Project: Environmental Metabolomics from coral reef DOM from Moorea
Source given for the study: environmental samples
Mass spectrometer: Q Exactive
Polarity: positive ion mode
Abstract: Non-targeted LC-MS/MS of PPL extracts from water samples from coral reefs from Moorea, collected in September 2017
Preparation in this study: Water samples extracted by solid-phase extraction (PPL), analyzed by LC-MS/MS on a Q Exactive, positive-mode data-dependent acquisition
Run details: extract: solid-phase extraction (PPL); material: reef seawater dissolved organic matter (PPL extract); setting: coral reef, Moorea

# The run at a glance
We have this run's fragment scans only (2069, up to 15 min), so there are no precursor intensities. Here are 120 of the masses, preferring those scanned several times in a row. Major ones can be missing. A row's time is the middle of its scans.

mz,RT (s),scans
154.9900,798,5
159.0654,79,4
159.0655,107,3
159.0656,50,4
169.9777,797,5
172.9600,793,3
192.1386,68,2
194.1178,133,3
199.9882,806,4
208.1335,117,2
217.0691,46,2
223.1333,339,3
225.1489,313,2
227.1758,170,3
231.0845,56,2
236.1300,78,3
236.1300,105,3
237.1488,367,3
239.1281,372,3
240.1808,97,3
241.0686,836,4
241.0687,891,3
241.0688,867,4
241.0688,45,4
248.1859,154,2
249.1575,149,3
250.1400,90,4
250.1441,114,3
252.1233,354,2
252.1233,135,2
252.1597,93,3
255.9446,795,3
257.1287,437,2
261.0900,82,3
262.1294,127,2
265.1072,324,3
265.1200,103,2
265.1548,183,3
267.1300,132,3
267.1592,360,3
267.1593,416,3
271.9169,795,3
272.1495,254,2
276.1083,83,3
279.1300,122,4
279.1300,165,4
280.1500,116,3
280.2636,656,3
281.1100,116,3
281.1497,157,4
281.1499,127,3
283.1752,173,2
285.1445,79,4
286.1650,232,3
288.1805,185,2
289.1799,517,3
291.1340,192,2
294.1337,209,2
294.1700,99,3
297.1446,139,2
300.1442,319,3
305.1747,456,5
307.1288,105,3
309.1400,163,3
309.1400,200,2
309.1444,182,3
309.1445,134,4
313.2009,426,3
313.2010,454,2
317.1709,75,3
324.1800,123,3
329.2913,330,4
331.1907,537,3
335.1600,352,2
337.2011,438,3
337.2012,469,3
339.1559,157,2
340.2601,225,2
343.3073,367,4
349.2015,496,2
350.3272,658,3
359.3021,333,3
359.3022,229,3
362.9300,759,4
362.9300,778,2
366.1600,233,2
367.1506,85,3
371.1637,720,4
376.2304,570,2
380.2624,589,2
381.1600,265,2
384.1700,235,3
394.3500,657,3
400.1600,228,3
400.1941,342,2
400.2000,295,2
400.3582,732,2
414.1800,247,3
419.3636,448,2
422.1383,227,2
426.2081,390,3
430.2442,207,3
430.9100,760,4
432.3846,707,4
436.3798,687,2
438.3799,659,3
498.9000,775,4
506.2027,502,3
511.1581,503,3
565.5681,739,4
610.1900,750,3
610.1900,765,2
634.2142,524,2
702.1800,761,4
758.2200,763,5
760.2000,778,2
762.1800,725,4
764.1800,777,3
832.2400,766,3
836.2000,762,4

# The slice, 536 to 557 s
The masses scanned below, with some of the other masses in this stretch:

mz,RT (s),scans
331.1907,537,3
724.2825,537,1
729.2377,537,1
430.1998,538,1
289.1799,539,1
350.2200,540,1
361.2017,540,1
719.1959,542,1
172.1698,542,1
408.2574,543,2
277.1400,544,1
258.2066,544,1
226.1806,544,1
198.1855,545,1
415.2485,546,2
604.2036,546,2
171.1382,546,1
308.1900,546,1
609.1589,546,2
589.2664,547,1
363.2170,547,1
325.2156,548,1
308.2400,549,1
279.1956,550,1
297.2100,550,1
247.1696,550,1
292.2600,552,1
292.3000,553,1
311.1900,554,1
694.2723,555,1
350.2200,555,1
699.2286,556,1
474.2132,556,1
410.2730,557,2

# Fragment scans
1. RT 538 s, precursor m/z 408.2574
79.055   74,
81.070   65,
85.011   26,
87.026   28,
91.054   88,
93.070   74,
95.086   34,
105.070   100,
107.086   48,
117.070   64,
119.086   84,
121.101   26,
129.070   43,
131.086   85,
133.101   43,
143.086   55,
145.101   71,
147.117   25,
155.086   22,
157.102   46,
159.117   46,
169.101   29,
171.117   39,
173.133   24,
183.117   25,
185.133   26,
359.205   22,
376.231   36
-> Ion C23H38NO3S+, likely [M+H]+ of C23H37NO3S; structure open.
Peak assignments: 79.055: C6H7+; 81.070: C6H9+; 85.011: C4H5S+; 87.026: C4H7S+; 91.054: C7H7+; 93.070: C7H9+; 95.086: C7H11+; 105.070: C8H9+; 107.086: C8H11+; 117.070: C9H9+; 119.086: C9H11+; 121.101: C9H13+; 129.070: C10H9+; 131.086: C10H11+; 133.101: C10H13+; 143.086: C11H11+; 145.101: C11H13+; 147.117: C11H15+; 155.086: C12H11+; 157.102: C12H13+; 159.117: C12H15+; 169.101: C13H13+; 171.117: C13H15+; 173.133: C13H17+; 183.117: C14H15+; 185.133: C14H17+; 359.205: C22H31O2S+; 376.231: C22H34NO2S+ (CH4O lost)

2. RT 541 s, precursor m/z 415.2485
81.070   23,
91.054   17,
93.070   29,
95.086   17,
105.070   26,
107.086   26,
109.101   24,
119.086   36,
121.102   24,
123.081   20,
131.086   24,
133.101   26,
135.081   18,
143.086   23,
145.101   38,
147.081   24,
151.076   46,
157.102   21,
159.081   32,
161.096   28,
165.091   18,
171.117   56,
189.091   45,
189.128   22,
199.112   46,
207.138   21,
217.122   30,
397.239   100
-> Composition C25H35O5+; not identified further.
Peak assignments: 81.070: C6H9+; 91.054: C7H7+; 93.070: C7H9+; 95.086: C7H11+; 105.070: C8H9+; 107.086: C8H11+; 109.101: C8H13+; 119.086: C9H11+; 121.102: C9H13+; 123.081: C8H11O+; 131.086: C10H11+; 133.101: C10H13+; 135.081: C9H11O+; 143.086: C11H11+; 145.101: C11H13+; 147.081: C10H11O+; 151.076: C9H11O2+; 157.102: C12H13+; 159.081: C11H11O+; 161.096: C11H13O+; 165.091: C10H13O2+; 171.117: C13H15+; 189.091: C12H13O2+; 189.128: C13H17O+; 199.112: C14H15O+; 207.138: C13H19O2+; 217.122: C14H17O2+; 397.239: C25H33O4+ (H2O lost)

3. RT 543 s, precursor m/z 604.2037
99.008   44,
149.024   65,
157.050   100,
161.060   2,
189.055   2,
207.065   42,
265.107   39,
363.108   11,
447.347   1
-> Ion C29H34NO13+, likely [M+NH4]+ of C29H30O13; structure open. Likely class: Carboxylic acids and derivatives.
Peak assignments: 99.008: C4H3O3+; 149.024: C8H5O3+; 157.050: C7H9O4+; 207.065: C11H11O4+; 265.107: C14H17O5+; 363.108: C18H19O8+

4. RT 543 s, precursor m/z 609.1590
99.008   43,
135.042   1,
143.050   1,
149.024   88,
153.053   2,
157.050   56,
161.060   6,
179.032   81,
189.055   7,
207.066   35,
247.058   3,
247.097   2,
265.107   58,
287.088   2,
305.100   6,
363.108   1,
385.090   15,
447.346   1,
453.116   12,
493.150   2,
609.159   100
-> Comes out with scan 3, and the two masses fit one molecule, C29H30O13, as [M+NH4]+ there and [M+Na]+ here. That would make the ion C29H30NaO13+.
Peak assignments: 99.008: C4H3O3+; 149.024: C8H5O3+; 157.050: C7H9O4+; 161.060: C10H9O2+; 179.032: C7H8NaO4+; 189.055: C11H9O3+; 207.066: C11H11O4+; 265.107: C14H17O5+; 305.100: C14H18NaO6+; 385.090: C18H18NaO8+; 453.116: C22H22NaO9+; 609.159: C29H30NaO13+ precursor

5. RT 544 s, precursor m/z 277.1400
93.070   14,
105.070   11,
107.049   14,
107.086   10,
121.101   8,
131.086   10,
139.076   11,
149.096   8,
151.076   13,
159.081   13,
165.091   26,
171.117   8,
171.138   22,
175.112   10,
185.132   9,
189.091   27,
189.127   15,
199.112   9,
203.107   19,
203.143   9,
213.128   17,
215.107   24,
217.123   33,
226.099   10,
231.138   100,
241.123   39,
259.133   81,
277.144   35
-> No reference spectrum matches. No confident formula. Low-mass fragments fit 171.138 C10H19O2+, 165.091 C10H13O2+, 151.076 C9H11O2+, 149.096 C10H13O+, 139.076 C8H11O2+, 121.101 C9H13+, 107.086 C8H11+, 107.049 C7H7O+, 105.070 C8H9+, 93.070 C7H9+.

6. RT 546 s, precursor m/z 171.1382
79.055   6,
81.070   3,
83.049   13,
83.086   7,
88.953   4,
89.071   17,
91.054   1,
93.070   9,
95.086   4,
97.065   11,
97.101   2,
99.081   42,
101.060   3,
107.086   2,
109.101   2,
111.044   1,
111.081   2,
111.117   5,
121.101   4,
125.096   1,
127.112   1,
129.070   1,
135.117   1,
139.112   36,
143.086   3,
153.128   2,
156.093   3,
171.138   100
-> Ion C10H19O2+, likely [M+H]+ of C10H18O2; structure open.
Peak assignments: 79.055: C6H7+; 81.070: C6H9+ (C4H10O2 lost); 83.049: C5H7O+ (C5H12O lost); 83.086: C6H11+ (C4H8O2 lost); 93.070: C7H9+; 95.086: C7H11+ (C3H8O2 lost); 97.065: C6H9O+ (C4H10O lost); 99.081: C6H11O+ (C4H8O lost); 101.060: C5H9O2+ (C5H10 lost); 107.086: C8H11+; 111.081: C7H11O+ (C3H8O lost); 111.117: C8H15+ (C2H4O2 lost); 121.101: C9H13+; 139.112: C9H15O+ (CH4O lost); 153.128: C10H17O+ (H2O lost); 171.138: C10H19O2+ precursor

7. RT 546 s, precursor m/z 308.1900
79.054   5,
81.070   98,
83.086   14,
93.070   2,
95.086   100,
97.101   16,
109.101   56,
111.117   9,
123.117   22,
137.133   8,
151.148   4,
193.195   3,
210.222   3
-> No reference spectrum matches. Formula candidates: C14H30NO4S+ 0.40. Low-mass fragments fit 137.133 C10H17+, 123.117 C9H15+, 111.117 C8H15+, 109.101 C8H13+, 97.101 C7H13+, 95.086 C7H11+, 83.086 C6H11+, 81.070 C6H9+.

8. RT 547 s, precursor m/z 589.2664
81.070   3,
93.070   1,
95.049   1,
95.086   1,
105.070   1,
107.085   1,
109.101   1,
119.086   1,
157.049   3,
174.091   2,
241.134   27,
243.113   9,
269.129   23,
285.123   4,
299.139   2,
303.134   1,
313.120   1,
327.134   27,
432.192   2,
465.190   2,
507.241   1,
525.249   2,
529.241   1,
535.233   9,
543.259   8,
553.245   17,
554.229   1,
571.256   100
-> Ion C32H37N4O7+, likely [M+H]+ of C32H36N4O7; structure open. Likely class: Tetrapyrroles and derivatives.
Peak assignments: 241.134: C15H17N2O+; 243.113: C14H15N2O2+; 269.129: C16H17N2O2+; 327.134: C18H19N2O4+; 535.233: C32H31N4O4+ (3 H2O lost); 553.245: C32H33N4O5+ (2 H2O lost); 571.256: C32H35N4O6+ (H2O lost)

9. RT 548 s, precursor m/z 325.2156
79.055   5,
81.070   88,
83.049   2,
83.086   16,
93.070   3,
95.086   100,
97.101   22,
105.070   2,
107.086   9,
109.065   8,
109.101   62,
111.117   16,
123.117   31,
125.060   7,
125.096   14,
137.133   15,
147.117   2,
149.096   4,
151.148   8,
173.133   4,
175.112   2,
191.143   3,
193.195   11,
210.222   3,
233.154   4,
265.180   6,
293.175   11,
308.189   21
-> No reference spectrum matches. Formula candidates: C22H29O2+ 0.55; C14H33N2O4S+ 0.30. Assuming C22H29O2+: fragment formulas: 233.154 C15H21O2+, 193.195 C14H25+, 151.148 C11H19+, 137.133 C10H17+, 125.096 C8H13O+, 125.060 C7H9O2+, 123.117 C9H15+, 111.117 C8H15+, 109.101 C8H13+, 109.065 C7H9O+, 107.086 C8H11+, 97.101 C7H13+, 95.086 C7H11+, 83.086 C6H11+, 81.070 C6H9+, 79.055 C6H7+.

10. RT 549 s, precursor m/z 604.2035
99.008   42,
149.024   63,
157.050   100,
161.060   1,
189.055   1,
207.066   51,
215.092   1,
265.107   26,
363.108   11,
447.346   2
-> Ion C29H34NO13+, likely [M+NH4]+ of C29H30O13; structure open. Likely class: Carboxylic acids and derivatives.
Peak assignments: 99.008: C4H3O3+; 149.024: C8H5O3+; 157.050: C7H9O4+; 207.066: C11H11O4+; 265.107: C14H17O5+; 363.108: C18H19O8+

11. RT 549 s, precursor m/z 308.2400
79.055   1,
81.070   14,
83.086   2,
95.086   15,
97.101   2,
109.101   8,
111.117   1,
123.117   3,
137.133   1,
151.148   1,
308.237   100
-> Ion formula probably C22H30N+.
Peak assignments: 79.055: C6H7+; 81.070: C6H9+; 83.086: C6H11+; 95.086: C7H11+; 97.101: C7H13+; 109.101: C8H13+; 111.117: C8H15+; 123.117: C9H15+; 137.133: C10H17+; 151.148: C11H19+; 308.237: C22H30N+ precursor

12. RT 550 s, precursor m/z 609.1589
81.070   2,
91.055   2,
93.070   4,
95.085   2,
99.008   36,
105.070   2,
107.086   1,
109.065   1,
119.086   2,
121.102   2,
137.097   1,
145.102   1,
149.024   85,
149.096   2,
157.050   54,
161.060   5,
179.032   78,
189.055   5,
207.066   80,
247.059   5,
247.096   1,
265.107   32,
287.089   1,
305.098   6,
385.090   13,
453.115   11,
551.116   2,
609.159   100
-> Elutes with scan 3, and the two masses fit one molecule, C29H30O13, as [M+NH4]+ there and [M+Na]+ here. So this ion is probably C29H30NaO13+.
Peak assignments: 93.070: C7H9+; 99.008: C4H3O3+; 149.024: C8H5O3+; 157.050: C7H9O4+; 161.060: C10H9O2+; 179.032: C7H8NaO4+; 189.055: C11H9O3+; 207.066: C11H11O4+; 265.107: C14H17O5+; 385.090: C18H18NaO8+; 453.115: C22H22NaO9+; 609.159: C29H30NaO13+ precursor

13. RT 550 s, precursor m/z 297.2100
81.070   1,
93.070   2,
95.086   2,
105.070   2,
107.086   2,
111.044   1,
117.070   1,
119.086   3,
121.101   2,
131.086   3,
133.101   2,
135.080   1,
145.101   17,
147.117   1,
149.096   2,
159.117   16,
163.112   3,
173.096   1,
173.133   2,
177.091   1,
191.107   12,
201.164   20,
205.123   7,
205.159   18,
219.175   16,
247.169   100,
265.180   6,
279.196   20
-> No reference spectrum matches. No confident formula.

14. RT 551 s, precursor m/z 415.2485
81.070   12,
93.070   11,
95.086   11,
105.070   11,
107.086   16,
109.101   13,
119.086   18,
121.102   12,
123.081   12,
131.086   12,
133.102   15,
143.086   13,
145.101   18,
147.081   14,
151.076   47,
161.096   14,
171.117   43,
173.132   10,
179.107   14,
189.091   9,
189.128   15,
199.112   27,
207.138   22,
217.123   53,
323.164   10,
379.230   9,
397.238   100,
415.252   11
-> Composition C25H35O5+; not identified further.
Peak assignments: 81.070: C6H9+; 93.070: C7H9+; 95.086: C7H11+; 105.070: C8H9+; 107.086: C8H11+; 109.101: C8H13+; 119.086: C9H11+; 121.102: C9H13+; 123.081: C8H11O+; 131.086: C10H11+; 133.102: C10H13+; 143.086: C11H11+; 145.101: C11H13+; 147.081: C10H11O+; 151.076: C9H11O2+; 161.096: C11H13O+; 171.117: C13H15+; 173.132: C13H17+; 179.107: C11H15O2+; 189.091: C12H13O2+; 189.128: C13H17O+; 199.112: C14H15O+; 207.138: C13H19O2+; 217.123: C14H17O2+; 397.238: C25H33O4+ (H2O lost); 415.252: C25H35O5+ precursor

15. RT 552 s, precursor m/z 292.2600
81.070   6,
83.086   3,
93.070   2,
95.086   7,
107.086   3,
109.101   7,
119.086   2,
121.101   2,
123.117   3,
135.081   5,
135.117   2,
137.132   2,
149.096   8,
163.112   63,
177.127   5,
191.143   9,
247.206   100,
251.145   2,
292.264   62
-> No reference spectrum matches. No confident formula. Low-mass fragments fit 81.070 C6H9+.

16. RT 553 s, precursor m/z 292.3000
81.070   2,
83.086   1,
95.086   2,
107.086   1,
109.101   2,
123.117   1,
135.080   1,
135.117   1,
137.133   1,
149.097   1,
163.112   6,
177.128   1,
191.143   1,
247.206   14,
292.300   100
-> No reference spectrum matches. No confident formula. Low-mass fragments fit 123.117 C9H15+, 109.101 C8H13+, 95.086 C7H11+, 83.086 C6H11+, 81.070 C6H9+.

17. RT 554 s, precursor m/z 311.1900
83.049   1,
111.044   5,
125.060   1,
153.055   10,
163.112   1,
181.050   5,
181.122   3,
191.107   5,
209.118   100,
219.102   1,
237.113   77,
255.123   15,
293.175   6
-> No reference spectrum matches. No confident formula. Low-mass fragments fit 111.044 C6H7O2+.

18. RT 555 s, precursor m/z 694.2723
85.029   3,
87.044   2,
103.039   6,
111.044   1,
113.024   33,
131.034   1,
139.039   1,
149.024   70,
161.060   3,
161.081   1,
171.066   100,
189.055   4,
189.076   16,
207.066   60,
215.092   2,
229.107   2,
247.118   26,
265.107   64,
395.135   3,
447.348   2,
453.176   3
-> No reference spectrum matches. Formula candidates: C33H44NO15+ 0.52. The first would be C33H40O15 as [M+NH4]+. Assuming C33H44NO15+: fragment formulas: 265.107 C14H17O5+, 247.118 C11H19O6+, 207.066 C11H11O4+, 189.076 C8H13O5+, 171.066 C8H11O4+, 149.024 C8H5O3+, 113.024 C5H5O3+, 103.039 C4H7O3+.

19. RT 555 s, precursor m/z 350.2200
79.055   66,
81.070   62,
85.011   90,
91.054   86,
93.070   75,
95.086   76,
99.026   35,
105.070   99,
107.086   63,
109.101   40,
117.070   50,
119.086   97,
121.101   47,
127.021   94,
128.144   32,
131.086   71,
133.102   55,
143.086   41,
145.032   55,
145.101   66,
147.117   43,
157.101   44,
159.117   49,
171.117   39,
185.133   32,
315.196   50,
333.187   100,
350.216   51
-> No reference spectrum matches. No confident formula. Low-mass fragments fit 171.117 C13H15+, 159.117 C12H15+, 157.101 C12H13+, 147.117 C11H15+, 145.101 C11H13+, 143.086 C11H11+, 133.102 C10H13+, 131.086 C10H11+, 128.144 C8H18N+, 121.101 C9H13+, 119.086 C9H11+, 117.070 C9H9+, 109.101 C8H13+, 107.086 C8H11+, 105.070 C8H9+, 95.086 C7H11+, 93.070 C7H9+, 91.054 C7H7+, 81.070 C6H9+, 79.055 C6H7+.

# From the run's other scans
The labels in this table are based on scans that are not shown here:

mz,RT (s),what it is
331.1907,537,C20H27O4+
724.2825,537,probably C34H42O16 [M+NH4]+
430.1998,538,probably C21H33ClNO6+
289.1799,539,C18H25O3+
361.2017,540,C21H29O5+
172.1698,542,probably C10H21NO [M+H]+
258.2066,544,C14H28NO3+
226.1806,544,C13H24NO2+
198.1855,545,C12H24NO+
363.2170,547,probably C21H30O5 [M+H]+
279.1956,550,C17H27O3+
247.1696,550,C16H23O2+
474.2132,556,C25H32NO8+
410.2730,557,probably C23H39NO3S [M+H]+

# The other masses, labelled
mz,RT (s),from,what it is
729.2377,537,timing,probably [M+Na]+ of the molecule that gives 724.2825 (C34H42O16)
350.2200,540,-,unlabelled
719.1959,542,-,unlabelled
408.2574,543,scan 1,probably C23H37NO3S [M+H]+
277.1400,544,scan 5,unlabelled
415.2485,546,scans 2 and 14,C25H35O5+
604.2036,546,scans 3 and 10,probably C29H30O13 [M+NH4]+
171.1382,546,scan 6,probably C10H18O2 [M+H]+
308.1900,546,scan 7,unlabelled
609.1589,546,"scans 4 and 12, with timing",probably [M+Na]+ of the molecule that gives 604.2036 (C29H30O13)
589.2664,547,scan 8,probably C32H36N4O7 [M+H]+
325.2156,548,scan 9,unlabelled
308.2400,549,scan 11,tentatively C22H30N+
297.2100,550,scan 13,unlabelled
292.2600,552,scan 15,unlabelled
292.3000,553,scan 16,unlabelled
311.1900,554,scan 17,unlabelled
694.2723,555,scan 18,unlabelled
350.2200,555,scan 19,unlabelled
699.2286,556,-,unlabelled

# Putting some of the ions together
- At 537 s, 2 masses probably come from one molecule, C34H42O16: 724.2825 [M+NH4]+ and 729.2377 [M+Na]+.
- At 546 s, 2 masses probably come from one molecule, C29H30O13: 604.2036 [M+NH4]+ and 609.1589 [M+Na]+.